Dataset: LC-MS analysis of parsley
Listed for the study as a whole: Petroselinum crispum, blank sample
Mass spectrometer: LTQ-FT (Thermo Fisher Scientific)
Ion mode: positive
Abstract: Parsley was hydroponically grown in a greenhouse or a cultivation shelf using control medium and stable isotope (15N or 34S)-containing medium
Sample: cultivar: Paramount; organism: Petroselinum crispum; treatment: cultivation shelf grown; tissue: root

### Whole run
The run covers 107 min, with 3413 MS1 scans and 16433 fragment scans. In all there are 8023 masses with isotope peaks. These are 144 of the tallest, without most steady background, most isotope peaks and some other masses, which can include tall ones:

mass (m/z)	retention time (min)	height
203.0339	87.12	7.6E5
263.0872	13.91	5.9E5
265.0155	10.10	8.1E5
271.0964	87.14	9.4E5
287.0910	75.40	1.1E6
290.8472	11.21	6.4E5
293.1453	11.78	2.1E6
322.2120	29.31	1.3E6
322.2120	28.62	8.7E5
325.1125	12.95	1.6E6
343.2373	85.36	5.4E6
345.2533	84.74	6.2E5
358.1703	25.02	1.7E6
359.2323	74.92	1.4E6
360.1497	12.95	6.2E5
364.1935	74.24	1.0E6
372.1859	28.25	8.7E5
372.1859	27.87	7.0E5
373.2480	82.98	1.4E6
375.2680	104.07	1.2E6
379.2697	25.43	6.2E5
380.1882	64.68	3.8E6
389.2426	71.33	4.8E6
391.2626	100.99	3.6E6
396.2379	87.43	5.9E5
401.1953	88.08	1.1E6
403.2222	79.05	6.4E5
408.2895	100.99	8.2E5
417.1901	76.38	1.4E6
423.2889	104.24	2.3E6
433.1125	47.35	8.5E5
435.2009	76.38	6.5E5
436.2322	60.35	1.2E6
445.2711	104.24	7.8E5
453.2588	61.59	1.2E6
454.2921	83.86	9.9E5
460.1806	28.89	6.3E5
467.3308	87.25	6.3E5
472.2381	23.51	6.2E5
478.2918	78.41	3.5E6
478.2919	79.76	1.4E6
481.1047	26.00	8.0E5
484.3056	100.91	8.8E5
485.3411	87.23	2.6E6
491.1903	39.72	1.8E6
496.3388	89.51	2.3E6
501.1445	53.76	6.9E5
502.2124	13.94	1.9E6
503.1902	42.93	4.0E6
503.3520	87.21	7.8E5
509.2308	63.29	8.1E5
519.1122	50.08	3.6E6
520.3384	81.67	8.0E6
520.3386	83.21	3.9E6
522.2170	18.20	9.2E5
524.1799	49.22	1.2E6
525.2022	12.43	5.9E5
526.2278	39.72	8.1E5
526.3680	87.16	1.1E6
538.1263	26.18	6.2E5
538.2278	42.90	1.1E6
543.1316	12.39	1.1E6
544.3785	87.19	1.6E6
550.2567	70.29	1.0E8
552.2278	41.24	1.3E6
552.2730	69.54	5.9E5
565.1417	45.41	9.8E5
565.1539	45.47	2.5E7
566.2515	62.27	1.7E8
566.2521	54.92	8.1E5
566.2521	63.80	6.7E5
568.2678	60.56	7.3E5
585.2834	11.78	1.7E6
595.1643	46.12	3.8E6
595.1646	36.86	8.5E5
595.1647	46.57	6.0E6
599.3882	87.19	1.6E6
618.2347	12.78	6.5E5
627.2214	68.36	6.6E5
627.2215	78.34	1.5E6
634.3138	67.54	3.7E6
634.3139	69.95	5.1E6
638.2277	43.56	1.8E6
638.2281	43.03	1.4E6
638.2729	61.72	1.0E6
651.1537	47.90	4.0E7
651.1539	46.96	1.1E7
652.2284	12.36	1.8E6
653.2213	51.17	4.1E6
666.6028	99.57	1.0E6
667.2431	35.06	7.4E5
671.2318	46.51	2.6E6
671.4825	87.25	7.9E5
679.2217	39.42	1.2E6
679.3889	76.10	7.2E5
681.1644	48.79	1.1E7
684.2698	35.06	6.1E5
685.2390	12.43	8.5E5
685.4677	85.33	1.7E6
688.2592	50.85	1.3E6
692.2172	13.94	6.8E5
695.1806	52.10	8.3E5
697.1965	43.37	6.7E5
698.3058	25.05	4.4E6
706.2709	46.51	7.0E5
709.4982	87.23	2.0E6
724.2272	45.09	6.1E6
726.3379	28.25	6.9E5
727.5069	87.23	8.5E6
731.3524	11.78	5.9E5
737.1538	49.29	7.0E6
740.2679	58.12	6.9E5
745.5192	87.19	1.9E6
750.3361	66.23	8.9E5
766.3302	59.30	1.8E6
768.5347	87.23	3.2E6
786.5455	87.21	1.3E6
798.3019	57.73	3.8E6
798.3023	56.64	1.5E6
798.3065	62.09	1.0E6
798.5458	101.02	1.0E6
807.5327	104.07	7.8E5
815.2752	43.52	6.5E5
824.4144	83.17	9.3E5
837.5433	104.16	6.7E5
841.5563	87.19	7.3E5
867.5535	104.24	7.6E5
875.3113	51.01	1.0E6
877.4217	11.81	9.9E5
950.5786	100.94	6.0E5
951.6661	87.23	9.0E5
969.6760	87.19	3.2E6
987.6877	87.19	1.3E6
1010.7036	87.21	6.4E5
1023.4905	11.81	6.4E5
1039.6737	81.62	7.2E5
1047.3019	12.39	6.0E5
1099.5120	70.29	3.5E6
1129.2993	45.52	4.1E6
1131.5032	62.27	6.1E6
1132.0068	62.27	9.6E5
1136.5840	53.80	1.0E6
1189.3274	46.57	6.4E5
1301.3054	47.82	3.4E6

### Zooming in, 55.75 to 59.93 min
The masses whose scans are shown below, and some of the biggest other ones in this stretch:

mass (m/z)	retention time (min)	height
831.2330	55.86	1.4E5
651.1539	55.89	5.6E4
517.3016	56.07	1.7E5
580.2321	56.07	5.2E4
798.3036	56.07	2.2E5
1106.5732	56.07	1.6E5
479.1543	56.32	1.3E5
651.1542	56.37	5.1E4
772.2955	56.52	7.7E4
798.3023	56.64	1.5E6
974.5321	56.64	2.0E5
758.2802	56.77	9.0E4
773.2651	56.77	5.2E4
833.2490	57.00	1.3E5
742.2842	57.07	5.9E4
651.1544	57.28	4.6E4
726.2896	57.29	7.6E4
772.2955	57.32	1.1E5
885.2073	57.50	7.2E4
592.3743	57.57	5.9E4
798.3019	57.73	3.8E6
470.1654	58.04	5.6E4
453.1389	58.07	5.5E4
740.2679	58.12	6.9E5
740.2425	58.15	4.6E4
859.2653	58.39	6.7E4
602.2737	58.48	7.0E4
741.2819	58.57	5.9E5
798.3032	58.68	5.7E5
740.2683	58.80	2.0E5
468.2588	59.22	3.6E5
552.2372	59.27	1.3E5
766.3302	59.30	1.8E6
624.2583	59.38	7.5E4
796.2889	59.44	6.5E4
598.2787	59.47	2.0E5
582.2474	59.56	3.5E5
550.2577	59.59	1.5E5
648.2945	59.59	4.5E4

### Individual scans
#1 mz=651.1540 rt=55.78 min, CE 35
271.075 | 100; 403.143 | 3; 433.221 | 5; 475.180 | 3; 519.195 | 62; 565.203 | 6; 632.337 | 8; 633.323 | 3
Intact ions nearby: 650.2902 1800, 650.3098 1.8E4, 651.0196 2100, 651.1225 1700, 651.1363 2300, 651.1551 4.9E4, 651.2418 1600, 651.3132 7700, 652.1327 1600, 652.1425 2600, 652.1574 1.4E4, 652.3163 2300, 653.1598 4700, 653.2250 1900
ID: Ion formula C29H31O17+; adduct and structure open. This scan alone may not settle the call.
Assigned peaks:
271.075 C19H11O2+

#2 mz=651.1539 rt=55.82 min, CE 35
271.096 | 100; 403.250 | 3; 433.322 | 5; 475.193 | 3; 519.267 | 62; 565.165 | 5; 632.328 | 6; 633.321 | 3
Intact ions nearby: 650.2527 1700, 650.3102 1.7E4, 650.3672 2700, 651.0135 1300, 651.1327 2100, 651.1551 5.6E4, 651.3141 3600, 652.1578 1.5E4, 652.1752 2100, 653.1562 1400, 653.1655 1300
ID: Ion formula C29H31O17+; adduct and structure open. This scan alone may not settle the call.
Assigned peaks:
271.096 C16H15O4+

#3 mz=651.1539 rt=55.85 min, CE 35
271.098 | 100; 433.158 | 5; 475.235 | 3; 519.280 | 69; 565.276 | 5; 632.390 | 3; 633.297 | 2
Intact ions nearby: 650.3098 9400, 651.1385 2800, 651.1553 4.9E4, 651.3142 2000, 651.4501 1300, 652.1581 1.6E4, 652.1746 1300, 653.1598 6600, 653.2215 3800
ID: Ion formula C29H31O17+; adduct and structure open. This scan alone may not settle the call.
Assigned peaks:
271.098 C16H15O4+

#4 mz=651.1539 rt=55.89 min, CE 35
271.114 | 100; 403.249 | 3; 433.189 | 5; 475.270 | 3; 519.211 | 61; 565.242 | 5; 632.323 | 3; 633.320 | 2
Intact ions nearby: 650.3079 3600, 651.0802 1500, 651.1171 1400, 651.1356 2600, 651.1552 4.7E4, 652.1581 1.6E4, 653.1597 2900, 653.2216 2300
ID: Ion formula C29H31O17+; adduct and structure open. This scan alone may not settle the call.

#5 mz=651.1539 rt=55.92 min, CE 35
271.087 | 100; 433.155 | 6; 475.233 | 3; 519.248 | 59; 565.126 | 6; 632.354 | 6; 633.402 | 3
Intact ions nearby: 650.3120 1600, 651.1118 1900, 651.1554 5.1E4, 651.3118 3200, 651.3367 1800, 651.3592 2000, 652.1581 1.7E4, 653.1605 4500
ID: Ion formula C29H31O17+; adduct and structure open. This scan alone may not settle the call. Much of the strong signal is not assigned to this ion.

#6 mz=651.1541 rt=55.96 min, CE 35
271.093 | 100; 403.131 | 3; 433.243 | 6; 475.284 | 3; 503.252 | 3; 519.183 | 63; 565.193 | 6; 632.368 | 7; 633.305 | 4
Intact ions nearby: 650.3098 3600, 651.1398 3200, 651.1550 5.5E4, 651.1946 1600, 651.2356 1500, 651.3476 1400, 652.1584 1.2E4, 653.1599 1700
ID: Ion formula C29H31O17+; adduct and structure open. This scan alone may not settle the call. Much of the strong signal is not assigned to this ion.

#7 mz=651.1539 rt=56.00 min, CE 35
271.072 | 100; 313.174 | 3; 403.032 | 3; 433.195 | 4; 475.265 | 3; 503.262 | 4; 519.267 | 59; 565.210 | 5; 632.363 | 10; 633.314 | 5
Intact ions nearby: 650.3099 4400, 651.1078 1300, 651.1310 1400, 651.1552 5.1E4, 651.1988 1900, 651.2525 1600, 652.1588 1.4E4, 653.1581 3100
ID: Ion formula C29H31O17+; adduct and structure open. This scan alone may not settle the call. Much of the strong signal is not assigned to this ion.

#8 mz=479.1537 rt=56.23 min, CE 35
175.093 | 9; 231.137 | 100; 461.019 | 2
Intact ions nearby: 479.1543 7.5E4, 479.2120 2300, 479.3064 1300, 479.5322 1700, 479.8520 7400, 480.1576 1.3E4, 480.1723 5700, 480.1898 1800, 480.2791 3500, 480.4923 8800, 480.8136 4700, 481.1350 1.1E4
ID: Best ion formula, uncertain: C23H27O11+. This scan alone may not settle the call.
Assigned peaks:
231.137 C15H19O2+

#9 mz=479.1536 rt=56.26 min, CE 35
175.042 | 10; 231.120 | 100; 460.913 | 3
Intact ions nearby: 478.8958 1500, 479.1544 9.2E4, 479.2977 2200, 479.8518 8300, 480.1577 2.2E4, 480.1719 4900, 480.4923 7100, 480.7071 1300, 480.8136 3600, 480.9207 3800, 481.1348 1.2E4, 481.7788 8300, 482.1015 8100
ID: Best ion formula, uncertain: C23H27O11+. This scan alone may not settle the call. Much of the strong signal is not assigned to this ion.

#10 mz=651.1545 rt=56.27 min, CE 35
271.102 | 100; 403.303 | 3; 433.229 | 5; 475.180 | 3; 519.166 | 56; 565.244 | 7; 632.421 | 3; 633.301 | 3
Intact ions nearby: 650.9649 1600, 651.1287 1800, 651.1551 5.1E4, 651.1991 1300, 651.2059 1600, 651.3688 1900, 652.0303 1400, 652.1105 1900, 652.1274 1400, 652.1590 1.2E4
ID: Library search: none. Tentative formulas, best first: C21H37N2O17P2+ 0.10.

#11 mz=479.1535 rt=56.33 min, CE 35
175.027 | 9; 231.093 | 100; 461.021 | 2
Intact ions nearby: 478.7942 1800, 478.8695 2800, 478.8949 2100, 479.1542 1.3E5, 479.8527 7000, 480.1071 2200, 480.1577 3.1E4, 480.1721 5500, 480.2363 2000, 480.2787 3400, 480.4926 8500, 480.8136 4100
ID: Best ion formula, uncertain: C23H27O11+. This scan alone may not settle the call. Much of the strong signal is not assigned to this ion.

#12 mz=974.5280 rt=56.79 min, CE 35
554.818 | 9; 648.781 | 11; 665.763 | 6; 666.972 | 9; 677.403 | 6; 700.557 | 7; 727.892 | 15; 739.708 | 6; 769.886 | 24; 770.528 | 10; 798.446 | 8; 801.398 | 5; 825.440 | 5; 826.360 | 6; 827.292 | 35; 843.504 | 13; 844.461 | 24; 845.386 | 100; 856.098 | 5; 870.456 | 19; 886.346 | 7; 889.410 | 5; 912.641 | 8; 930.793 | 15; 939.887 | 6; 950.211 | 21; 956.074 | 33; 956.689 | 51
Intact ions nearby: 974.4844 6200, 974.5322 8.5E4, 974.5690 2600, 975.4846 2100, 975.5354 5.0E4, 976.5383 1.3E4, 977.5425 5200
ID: Best ion formula, uncertain: C48H80NO19+. This scan alone may not settle the call. Much of the strong signal is not assigned to this ion.

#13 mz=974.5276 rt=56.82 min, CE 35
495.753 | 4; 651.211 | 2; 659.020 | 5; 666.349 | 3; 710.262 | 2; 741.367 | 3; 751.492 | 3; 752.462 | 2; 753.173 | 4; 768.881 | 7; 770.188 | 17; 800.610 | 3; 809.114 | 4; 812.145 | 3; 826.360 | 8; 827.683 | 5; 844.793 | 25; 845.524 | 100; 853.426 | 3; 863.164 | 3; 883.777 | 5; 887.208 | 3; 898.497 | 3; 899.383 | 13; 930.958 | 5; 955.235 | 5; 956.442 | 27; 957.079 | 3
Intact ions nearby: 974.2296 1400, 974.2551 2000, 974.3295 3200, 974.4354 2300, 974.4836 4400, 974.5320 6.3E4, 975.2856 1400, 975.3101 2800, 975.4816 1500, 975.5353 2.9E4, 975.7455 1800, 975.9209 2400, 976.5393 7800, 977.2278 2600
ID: Best ion formula, uncertain: C48H80NO19+. This scan alone may not settle the call.
Assigned peaks:
845.524 C44H77O15+

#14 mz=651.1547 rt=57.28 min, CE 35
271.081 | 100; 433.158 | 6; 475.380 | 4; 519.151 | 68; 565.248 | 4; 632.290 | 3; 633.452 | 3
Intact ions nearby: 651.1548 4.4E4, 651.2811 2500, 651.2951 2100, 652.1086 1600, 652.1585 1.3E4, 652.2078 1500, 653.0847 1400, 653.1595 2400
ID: Ion formula C29H31O17+; adduct and structure open. This scan alone may not settle the call.
Assigned peaks:
519.151 C25H27O12+
271.081 C12H15O7+

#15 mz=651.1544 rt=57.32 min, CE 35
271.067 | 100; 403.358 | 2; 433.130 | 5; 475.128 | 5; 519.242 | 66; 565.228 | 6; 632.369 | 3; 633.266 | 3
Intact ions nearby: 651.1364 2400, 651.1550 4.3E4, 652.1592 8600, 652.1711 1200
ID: Ion formula C29H31O17+; adduct and structure open. This scan alone may not settle the call.
Assigned peaks:
271.067 C8H15O10+

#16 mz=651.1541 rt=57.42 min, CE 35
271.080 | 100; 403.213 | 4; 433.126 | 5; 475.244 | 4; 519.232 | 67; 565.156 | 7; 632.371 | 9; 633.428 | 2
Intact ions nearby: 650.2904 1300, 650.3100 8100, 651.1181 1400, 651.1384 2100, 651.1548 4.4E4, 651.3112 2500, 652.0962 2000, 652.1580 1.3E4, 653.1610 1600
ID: Ion formula C29H31O17+; adduct and structure open. This scan alone may not settle the call.

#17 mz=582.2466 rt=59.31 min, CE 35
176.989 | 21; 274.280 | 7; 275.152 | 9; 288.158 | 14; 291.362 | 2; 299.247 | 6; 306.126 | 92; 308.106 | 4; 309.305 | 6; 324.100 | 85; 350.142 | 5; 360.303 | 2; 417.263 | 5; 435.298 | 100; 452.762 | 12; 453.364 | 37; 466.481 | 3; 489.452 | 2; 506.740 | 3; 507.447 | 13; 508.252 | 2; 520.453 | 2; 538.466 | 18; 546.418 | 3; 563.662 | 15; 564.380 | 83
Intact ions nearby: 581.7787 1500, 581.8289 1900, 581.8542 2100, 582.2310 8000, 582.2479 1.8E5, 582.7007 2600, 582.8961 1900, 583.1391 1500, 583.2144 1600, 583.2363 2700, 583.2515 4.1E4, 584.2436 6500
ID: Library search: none. Tentative formulas, best first: C28H41NO10P+ 0.27.

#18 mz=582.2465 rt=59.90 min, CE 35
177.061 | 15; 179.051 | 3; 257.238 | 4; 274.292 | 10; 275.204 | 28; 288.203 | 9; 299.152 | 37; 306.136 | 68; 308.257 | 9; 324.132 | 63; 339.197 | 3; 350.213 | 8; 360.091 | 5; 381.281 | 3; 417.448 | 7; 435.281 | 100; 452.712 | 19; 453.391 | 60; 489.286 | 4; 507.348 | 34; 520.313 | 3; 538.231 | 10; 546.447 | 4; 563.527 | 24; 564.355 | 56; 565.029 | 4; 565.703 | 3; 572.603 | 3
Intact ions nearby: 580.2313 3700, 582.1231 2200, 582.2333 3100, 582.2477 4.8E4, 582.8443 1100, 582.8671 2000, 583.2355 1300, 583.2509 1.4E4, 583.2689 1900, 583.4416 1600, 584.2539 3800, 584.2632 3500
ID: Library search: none. No formula scored well.

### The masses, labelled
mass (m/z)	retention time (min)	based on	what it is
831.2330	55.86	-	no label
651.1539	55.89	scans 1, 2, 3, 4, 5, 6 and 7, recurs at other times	probably C29H31O17+ (perhaps background, or a peak's tail)
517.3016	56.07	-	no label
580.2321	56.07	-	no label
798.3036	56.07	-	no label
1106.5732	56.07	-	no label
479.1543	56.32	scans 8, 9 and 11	tentatively C23H27O11+
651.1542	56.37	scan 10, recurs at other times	no label (perhaps background, or a peak's tail)
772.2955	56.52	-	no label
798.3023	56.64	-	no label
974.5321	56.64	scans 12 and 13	tentatively C48H80NO19+ (the spectrum may be mixed)
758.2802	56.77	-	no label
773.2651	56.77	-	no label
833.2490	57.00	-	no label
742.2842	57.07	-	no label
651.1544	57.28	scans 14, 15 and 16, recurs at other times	probably C29H31O17+ (perhaps background, or a peak's tail)
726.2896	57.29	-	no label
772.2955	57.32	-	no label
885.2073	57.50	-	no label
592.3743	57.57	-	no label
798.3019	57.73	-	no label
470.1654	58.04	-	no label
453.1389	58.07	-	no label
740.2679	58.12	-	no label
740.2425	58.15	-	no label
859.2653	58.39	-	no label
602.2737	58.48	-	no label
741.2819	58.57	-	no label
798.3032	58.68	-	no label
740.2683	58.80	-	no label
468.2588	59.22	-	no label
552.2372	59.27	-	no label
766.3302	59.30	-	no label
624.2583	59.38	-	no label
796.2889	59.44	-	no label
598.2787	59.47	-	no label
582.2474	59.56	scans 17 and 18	no label
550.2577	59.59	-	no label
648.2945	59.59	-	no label